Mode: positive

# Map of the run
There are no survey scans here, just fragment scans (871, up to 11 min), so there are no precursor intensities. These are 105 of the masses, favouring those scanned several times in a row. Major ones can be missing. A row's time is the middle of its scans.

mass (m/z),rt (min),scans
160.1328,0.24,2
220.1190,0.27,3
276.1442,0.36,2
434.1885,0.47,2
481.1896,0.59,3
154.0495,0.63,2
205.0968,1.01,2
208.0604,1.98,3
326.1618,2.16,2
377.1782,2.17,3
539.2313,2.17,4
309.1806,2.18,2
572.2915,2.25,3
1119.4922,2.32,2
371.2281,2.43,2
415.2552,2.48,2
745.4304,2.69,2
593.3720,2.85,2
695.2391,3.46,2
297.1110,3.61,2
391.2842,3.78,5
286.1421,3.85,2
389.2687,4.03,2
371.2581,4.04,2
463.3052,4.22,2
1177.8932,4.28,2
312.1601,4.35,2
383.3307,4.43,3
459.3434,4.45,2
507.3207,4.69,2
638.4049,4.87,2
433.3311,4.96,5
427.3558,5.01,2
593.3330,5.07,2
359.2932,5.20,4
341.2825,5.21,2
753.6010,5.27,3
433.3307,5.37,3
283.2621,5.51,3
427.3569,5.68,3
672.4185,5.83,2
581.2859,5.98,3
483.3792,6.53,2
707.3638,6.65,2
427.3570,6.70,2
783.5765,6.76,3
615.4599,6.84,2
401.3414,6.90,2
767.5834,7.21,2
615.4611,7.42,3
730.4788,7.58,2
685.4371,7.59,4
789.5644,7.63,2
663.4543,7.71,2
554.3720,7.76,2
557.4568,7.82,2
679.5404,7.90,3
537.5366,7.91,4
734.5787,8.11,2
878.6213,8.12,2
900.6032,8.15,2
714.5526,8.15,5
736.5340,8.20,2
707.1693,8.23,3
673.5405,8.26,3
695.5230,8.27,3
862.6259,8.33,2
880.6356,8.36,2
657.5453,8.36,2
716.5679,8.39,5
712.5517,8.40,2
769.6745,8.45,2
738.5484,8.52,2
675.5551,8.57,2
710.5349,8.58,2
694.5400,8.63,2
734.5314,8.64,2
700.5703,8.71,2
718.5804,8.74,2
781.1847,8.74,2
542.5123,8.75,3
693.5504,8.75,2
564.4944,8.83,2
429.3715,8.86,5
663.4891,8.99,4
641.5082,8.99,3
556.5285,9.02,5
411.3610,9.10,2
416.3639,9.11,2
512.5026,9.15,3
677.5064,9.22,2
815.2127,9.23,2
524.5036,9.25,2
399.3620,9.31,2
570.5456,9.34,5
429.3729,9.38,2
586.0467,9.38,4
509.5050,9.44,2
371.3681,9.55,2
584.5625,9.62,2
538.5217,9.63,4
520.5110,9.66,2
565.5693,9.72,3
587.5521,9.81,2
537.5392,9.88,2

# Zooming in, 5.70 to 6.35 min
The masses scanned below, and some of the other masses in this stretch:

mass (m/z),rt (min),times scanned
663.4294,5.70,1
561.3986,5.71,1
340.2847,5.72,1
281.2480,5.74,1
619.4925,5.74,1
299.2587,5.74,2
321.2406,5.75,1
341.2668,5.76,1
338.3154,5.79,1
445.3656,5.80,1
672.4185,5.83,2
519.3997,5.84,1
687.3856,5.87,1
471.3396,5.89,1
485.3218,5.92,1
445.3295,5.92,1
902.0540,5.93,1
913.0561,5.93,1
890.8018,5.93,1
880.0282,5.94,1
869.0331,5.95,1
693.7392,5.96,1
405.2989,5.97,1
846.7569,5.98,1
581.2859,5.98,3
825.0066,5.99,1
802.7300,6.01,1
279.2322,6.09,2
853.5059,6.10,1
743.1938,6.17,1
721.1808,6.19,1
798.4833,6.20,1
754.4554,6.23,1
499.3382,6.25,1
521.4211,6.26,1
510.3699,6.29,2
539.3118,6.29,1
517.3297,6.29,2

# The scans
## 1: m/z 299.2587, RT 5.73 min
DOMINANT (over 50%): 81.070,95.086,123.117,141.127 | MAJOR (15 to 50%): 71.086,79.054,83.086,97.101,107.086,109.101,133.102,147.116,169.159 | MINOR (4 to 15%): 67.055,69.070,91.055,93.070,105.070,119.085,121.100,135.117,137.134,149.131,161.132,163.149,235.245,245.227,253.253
[M+H]+ of C18H34O3; best candidate, uncertain: 10-Oxooctadecanoic acid, CCCCCCCCC(=O)CCCCCCCCC(=O)O. Class: Fatty Acyls.
Candidates for C18H34O3 [M+H]+, with the chance of each:
- 65% 10-Oxooctadecanoic acid, CCCCCCCCC(=O)CCCCCCCCC(=O)O
- 35% none of these
Fragment ions:
- 253.253: C17H33O+ loss of CH2O2
- 245.227: C18H29+ loss of 3 H2O
- 169.159: C11H21O+
- 163.149: C12H19+
- 161.132: C12H17+
- 149.131: C11H17+
- 147.116: C11H15+
- 141.127: C9H17O+
- 137.134: C10H17+
- 135.117: C10H15+
- 133.102: C10H13+
- 123.117: C9H15+
- 121.100: C9H13+
- 119.085: C9H11+
- 109.101: C8H13+
- 107.086: C8H11+
- 105.070: C8H9+
- 97.101: C7H13+
- 95.086: C7H11+
- 93.070: C7H9+
- 91.055: C7H7+
- 83.086: C6H11+
- 81.070: C6H9+
- 79.054: C6H7+
- 71.086: C5H11+
- 69.070: C5H9+
- 67.055: C5H7+

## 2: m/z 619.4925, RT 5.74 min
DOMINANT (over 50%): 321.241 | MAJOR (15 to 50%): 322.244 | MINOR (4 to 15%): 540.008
Elutes with scan 1, and together they fit one molecule, C18H34O3, as [M+H]+ there and [2M+Na]+ here. That would make the ion C36H68NaO6+.

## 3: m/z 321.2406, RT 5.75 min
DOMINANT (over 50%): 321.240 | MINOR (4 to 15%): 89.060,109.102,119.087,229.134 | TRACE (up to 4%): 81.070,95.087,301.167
Appears at about the same time as scan 1, and together they fit one molecule, C18H34O3, as [M+H]+ there and [M+Na]+ here. The ion is then C18H34NaO3+.
Fragment ions:
- 321.240: precursor
- 109.102: C8H13+
- 95.087: C7H11+
- 81.070: C6H9+

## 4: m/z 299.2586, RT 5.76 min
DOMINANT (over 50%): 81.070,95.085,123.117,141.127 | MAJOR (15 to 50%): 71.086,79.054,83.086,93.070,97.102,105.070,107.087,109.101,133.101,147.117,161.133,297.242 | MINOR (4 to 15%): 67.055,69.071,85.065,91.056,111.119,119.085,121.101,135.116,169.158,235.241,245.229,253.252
[M+H]+ of C18H34O3; best candidate, uncertain: 10-Oxooctadecanoic acid, CCCCCCCCC(=O)CCCCCCCCC(=O)O. Class: Fatty Acyls.
Candidates for C18H34O3 [M+H]+, with the chance of each:
- 65% 10-Oxooctadecanoic acid, CCCCCCCCC(=O)CCCCCCCCC(=O)O
- 35% none of these
Fragment ions:
- 253.252: C17H33O+ loss of CH2O2
- 235.241: C17H31+ loss of CH2O2 + H2O
- 169.158: C11H21O+
- 161.133: C12H17+
- 147.117: C11H15+
- 141.127: C9H17O+
- 135.116: C10H15+
- 133.101: C10H13+
- 123.117: C9H15+
- 121.101: C9H13+
- 119.085: C9H11+
- 109.101: C8H13+
- 107.087: C8H11+
- 105.070: C8H9+
- 97.102: C7H13+
- 95.085: C7H11+
- 93.070: C7H9+
- 91.056: C7H7+
- 85.065: C5H9O+
- 83.086: C6H11+
- 81.070: C6H9+
- 79.054: C6H7+
- 71.086: C5H11+
- 69.071: C5H9+
- 67.055: C5H7+

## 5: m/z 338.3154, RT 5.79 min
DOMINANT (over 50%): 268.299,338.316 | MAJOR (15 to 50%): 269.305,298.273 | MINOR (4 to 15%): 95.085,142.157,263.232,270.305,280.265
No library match. Formula candidates: C20H40N3O+, score 0.42.

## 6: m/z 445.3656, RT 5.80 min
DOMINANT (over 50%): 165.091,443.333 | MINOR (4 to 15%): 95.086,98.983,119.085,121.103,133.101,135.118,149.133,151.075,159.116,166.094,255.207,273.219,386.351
Ion C29H49O3+, likely [M+H]+ of C29H48O3; structure open.

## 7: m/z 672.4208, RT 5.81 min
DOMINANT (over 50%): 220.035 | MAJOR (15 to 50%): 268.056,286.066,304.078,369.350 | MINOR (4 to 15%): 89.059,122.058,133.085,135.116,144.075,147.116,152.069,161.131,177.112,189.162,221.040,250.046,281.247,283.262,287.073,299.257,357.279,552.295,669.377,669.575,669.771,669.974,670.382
Ion formula probably C35H63NO9P+.
Fragment ions:
- 369.350: C27H45+
- 357.279: C24H37O2+
- 299.257: C18H35O3+
- 283.262: C18H35O2+
- 281.247: C18H33O2+
- 268.056: C8H15NO7P+
- 250.046: C8H13NO6P+
- 220.035: C7H11NO5P+
- 189.162: C14H21+
- 161.131: C12H17+
- 152.069: C8H10NO2+
- 147.116: C11H15+
- 135.116: C10H15+
- 122.058: C7H8NO+

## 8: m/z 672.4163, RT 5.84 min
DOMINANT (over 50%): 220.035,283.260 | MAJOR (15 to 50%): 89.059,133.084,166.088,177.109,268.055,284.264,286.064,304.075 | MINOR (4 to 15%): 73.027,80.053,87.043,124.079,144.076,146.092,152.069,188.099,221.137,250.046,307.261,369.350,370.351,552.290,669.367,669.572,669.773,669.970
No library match. No confident formula. Fragments with one fitting formula: 89.059 C4H9O2+, 87.043 C4H7O2+, 73.027 C3H5O2+. Often a marker: 89.059 (polyethylene glycol unit); isomers are possible.

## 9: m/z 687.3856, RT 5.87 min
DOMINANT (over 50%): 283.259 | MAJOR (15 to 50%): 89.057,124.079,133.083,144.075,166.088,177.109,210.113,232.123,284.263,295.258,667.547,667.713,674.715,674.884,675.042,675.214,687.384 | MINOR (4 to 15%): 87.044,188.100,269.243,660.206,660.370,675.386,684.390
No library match. No confident formula. Precursor loses HCN to 660.370. Fragments with one fitting formula: 144.075 C5H10N3O2+, 87.044 C4H7O2+.

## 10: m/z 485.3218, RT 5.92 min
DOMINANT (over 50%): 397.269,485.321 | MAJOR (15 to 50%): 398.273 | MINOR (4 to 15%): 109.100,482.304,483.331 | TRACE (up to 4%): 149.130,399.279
Ion C28H46NaO5+, likely [M+Na]+ of C28H46O5; structure open.
Candidates for C28H46O5 [M+Na]+, with the chance of each:
- 6% CCCC(=O)OC1CCC2(C)C(C1)CC(O)C1C2CCC2(C)C(C(C)CCC(=O)O)CCC12 (in silico)
- 4% CC(CCC(=O)OCC=CCO)C1CCC2C3CCC4CC(O)CCC4(C)C3CC(O)C12C
- 4% CCCC(=O)OC1CCC2(C)C(CCC3C2CC(O)C2(C)C(C(C)CCC(=O)O)CCC32)C1 (in silico)
- 86% none of these
Fragment ions:
- 485.321: precursor
- 109.100: C8H13+

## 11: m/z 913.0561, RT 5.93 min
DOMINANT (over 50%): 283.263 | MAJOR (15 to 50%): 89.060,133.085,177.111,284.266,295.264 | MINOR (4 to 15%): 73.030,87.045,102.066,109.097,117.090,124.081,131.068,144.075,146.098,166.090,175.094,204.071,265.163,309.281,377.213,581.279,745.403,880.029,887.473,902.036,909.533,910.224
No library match. No confident formula. Fragments with one fitting formula: 144.075 C5H10N3O2+, 89.060 C4H9O2+, 87.045 C4H7O2+, 73.030 C3H5O2+. Often a marker: 89.060 (polyethylene glycol unit); isomers are possible.

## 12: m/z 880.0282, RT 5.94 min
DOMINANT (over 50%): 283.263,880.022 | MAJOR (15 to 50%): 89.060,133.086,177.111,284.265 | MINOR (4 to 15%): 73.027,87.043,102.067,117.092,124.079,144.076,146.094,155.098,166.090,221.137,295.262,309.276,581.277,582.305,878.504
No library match. No confident formula. Fragments with one fitting formula: 89.060 C4H9O2+, 87.043 C4H7O2+. Often a marker: 89.060 (polyethylene glycol unit); isomers are possible.

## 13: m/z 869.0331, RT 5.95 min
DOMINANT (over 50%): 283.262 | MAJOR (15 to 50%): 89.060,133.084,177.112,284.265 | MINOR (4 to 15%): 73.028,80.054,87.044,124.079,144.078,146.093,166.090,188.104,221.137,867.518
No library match. No confident formula. Fragments with one fitting formula: 89.060 C4H9O2+, 87.044 C4H7O2+. Often a marker: 89.060 (polyethylene glycol unit); isomers are possible.

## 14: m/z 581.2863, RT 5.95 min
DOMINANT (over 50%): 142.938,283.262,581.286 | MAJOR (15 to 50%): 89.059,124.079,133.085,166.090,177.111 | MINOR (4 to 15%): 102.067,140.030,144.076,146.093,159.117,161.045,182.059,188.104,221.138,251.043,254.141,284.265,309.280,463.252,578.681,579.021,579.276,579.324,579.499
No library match. No confident formula. Fragments with one fitting formula: 159.117 C12H15+, 89.059 C4H9O2+. Often a marker: 89.059 (polyethylene glycol unit); isomers are possible.

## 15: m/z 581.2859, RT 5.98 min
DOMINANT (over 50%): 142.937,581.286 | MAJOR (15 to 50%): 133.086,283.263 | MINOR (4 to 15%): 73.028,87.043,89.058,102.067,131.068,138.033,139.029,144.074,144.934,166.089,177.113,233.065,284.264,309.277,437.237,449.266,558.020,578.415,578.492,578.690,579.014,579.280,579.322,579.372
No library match. No confident formula. Fragments with one fitting formula: 89.058 C4H9O2+, 73.028 C3H5O2+.

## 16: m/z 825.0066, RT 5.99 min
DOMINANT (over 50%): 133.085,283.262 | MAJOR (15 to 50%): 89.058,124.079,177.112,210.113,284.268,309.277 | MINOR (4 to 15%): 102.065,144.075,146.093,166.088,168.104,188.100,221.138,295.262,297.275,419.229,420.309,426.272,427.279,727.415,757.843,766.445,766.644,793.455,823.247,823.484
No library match. No confident formula. Fragments with one fitting formula: 89.058 C4H9O2+. Often a marker: 89.058 (polyethylene glycol unit); isomers are possible.

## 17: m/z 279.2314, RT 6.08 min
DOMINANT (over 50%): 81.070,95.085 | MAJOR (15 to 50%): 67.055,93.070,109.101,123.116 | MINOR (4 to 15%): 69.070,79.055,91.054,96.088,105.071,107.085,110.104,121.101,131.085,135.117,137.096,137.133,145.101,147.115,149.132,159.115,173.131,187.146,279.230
FA 18:3, C18H30O2, [M+H]+ (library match). The chain is known only by its carbons and double bonds.
Fragment ions:
- 279.230: precursor
- 149.132: C11H17+
- 147.115: C11H15+
- 145.101: C11H13+
- 137.133: C10H17+
- 137.096: C9H13O+
- 135.117: C10H15+
- 131.085: C10H11+
- 123.116: C9H15+
- 121.101: C9H13+
- 109.101: C8H13+
- 107.085: C8H11+
- 105.071: C8H9+
- 95.085: C7H11+
- 93.070: C7H9+
- 91.054: C7H7+
- 81.070: C6H9+
- 79.055: C6H7+
- 69.070: C5H9+
- 67.055: C5H7+

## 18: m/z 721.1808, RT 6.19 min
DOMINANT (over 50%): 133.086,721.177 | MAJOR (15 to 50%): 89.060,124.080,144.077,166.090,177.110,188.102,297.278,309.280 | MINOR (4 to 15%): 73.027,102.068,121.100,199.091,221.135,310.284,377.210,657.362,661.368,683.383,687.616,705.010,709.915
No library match. No confident formula. Fragments with one fitting formula: 89.060 C4H9O2+, 73.027 C3H5O2+. Often a marker: 89.060 (polyethylene glycol unit); isomers are possible.

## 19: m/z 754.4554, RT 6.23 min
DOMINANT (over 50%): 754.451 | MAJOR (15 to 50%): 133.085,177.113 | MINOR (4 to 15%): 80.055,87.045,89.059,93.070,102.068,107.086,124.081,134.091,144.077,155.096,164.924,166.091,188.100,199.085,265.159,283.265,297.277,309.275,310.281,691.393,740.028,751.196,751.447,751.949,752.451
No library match. No confident formula. Fragments with one fitting formula: 107.086 C8H11+, 93.070 C7H9+, 89.059 C4H9O2+, 87.045 C4H7O2+. Often a marker: 89.059 (polyethylene glycol unit); isomers are possible.

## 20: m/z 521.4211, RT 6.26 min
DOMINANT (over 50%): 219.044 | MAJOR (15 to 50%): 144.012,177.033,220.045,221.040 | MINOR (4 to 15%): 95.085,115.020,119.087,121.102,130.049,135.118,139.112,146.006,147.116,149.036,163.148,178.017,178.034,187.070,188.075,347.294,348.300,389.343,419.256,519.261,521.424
Ion formula probably C32H57O5+. This scan alone may not settle the call.

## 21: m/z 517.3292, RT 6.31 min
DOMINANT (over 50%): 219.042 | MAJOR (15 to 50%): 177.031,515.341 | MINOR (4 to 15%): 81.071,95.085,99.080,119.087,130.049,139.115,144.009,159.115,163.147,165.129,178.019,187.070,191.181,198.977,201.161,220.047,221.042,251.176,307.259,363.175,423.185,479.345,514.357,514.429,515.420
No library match. No confident formula. Fragments with one fitting formula: 81.071 C6H9+.

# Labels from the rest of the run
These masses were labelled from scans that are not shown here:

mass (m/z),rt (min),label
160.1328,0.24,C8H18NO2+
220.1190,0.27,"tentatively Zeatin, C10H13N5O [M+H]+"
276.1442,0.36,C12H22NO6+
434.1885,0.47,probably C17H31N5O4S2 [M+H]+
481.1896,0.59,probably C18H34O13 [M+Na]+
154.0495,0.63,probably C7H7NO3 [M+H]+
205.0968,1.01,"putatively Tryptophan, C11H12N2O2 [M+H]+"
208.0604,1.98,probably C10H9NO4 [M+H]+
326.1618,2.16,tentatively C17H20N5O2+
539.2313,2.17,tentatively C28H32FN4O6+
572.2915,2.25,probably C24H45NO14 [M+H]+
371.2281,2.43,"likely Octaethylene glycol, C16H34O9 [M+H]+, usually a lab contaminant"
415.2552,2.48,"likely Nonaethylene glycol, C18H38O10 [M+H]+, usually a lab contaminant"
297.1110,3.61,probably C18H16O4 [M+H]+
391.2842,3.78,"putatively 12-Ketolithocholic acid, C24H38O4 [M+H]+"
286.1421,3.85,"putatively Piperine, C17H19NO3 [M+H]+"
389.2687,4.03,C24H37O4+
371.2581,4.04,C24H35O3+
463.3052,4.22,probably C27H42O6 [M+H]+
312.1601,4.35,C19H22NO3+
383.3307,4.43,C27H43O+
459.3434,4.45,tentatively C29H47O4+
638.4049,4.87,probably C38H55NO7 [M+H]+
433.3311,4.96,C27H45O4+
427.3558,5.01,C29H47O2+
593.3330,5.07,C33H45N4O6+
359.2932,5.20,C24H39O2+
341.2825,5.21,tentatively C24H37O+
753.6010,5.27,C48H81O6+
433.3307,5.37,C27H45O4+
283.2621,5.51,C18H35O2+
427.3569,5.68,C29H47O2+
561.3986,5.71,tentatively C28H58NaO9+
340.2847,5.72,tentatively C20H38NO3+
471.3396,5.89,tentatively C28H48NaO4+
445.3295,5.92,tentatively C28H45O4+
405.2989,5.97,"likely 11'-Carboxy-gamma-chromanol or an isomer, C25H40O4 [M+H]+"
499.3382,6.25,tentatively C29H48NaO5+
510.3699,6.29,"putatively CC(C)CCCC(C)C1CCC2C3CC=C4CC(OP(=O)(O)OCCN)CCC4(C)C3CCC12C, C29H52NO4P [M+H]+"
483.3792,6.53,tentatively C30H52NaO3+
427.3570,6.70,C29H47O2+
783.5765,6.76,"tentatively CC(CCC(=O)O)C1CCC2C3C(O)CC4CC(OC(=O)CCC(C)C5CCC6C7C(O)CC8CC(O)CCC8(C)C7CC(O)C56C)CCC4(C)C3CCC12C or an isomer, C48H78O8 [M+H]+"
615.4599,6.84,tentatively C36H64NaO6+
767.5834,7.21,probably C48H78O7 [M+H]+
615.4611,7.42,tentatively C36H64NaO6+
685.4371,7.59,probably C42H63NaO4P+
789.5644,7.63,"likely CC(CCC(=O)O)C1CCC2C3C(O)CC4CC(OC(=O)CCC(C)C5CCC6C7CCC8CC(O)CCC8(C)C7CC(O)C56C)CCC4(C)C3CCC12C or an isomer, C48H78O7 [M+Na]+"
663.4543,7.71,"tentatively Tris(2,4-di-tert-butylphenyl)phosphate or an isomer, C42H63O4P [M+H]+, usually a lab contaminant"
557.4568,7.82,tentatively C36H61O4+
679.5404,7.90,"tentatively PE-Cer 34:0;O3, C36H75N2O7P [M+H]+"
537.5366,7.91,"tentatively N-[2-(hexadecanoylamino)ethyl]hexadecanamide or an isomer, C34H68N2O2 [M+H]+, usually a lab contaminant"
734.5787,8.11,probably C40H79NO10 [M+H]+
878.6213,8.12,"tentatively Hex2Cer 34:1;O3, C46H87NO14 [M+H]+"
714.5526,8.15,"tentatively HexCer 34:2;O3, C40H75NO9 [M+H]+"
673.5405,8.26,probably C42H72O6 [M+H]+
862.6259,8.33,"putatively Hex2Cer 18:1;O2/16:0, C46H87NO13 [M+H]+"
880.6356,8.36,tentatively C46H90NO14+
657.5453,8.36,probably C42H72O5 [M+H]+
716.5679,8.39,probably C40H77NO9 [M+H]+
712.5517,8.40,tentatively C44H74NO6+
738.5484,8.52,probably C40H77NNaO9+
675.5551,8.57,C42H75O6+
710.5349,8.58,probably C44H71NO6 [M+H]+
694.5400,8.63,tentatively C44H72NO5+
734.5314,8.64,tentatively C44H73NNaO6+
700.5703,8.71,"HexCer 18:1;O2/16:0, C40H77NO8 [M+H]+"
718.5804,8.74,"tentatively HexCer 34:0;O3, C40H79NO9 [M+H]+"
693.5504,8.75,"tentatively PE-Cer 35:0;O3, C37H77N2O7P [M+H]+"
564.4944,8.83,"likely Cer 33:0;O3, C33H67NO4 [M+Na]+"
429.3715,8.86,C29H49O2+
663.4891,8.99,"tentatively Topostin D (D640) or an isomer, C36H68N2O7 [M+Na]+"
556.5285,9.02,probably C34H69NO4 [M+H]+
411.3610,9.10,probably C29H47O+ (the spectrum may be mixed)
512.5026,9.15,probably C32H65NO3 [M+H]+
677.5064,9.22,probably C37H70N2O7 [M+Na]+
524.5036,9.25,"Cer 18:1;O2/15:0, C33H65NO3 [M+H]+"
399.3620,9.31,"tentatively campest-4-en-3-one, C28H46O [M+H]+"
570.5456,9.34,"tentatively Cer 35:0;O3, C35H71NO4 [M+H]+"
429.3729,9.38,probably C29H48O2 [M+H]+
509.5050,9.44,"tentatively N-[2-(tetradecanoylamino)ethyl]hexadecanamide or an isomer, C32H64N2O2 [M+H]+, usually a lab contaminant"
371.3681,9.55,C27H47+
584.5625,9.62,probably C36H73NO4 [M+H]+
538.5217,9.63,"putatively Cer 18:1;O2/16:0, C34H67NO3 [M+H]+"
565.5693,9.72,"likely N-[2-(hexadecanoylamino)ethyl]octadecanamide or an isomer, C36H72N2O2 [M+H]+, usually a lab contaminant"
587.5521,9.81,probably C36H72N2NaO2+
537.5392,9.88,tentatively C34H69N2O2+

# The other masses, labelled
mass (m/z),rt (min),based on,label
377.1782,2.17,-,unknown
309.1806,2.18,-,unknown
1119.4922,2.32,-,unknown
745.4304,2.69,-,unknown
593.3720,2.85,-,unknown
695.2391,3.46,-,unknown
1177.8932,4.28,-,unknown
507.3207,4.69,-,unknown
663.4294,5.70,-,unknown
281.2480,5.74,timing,probably [M+H-H2O]+ of the molecule that gives 299.2587 (tentatively 10-Oxooctadecanoic acid)
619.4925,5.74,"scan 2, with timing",probably [2M+Na]+ of the molecule that gives 299.2587 (tentatively 10-Oxooctadecanoic acid)
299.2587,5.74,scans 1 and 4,"tentatively 10-Oxooctadecanoic acid, C18H34O3 [M+H]+"
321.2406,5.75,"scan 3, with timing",probably [M+Na]+ of the molecule that gives 299.2587 (tentatively 10-Oxooctadecanoic acid)
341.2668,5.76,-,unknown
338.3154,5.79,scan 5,unknown
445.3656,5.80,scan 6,probably C29H48O3 [M+H]+
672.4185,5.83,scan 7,tentatively C35H63NO9P+
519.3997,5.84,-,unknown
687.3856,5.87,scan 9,unknown
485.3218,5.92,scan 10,probably C28H46O5 [M+Na]+
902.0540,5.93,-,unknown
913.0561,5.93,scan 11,unknown
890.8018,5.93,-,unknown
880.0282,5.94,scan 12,unknown
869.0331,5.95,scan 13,unknown
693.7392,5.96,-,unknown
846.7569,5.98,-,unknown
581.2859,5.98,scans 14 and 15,unknown
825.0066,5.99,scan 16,unknown
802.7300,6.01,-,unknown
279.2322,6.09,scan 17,"putatively FA 18:3, C18H30O2 [M+H]+"
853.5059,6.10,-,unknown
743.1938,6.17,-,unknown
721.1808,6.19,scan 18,unknown
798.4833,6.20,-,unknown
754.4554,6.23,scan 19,unknown
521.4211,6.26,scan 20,tentatively C32H57O5+
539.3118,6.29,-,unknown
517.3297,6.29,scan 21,unknown
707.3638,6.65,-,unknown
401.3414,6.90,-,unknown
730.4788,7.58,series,"probably a PEG-type polymer or detergent, one of a series 44.026 Da apart in neutral mass"
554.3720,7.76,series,"probably a PEG-type polymer or detergent, one of a series 44.026 Da apart in neutral mass"
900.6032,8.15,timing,probably [M+Na]+ of the molecule that gives 878.6213 (tentatively Hex2Cer 34:1;O3)
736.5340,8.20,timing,probably [M+Na]+ of the molecule that gives 714.5526 (tentatively HexCer 34:2;O3)
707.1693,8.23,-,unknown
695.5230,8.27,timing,probably [M+Na]+ of the molecule that gives 673.5405 (C42H72O6)
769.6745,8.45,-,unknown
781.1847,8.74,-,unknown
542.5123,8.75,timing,probably [M+H]+ of the molecule that gives 564.4944 (likely Cer 33:0;O3)
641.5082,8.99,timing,probably [M+H]+ of the molecule that gives 663.4891 (tentatively Topostin D (D640) or an isomer)
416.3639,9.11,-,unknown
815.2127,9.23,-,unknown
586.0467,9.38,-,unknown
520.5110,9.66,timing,probably [M+H-H2O]+ of the molecule that gives 538.5217 (putatively Cer 18:1;O2/16:0)

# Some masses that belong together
- At 5.74 min, 4 masses probably come from one molecule, tentatively 10-Oxooctadecanoic acid (C18H34O3): 299.2587 [M+H]+, 321.2406 [M+Na]+, 281.2480 [M+H-H2O]+ and 619.4925 [2M+Na]+.
- At 8.12 min, 2 masses probably come from one molecule, tentatively Hex2Cer 34:1;O3 (C46H87NO14): 878.6213 [M+H]+ and 900.6032 [M+Na]+.
- At 8.15 min, 2 masses probably come from one molecule, tentatively HexCer 34:2;O3 (C40H75NO9): 714.5526 [M+H]+ and 736.5340 [M+Na]+.
- At 8.26 min, 2 masses probably come from one molecule, C42H72O6: 673.5405 [M+H]+ and 695.5230 [M+Na]+.
- At 8.83 min, 2 masses probably come from one molecule, likely Cer 33:0;O3 (C33H67NO4): 564.4944 [M+Na]+ and 542.5123 [M+H]+.
- At 8.99 min, 2 masses probably come from one molecule, tentatively Topostin D (D640) or an isomer (C36H68N2O7): 663.4891 [M+Na]+ and 641.5082 [M+H]+.
- At 9.63 min, 2 masses probably come from one molecule, putatively Cer 18:1;O2/16:0 (C34H67NO3): 538.5217 [M+H]+ and 520.5110 [M+H-H2O]+.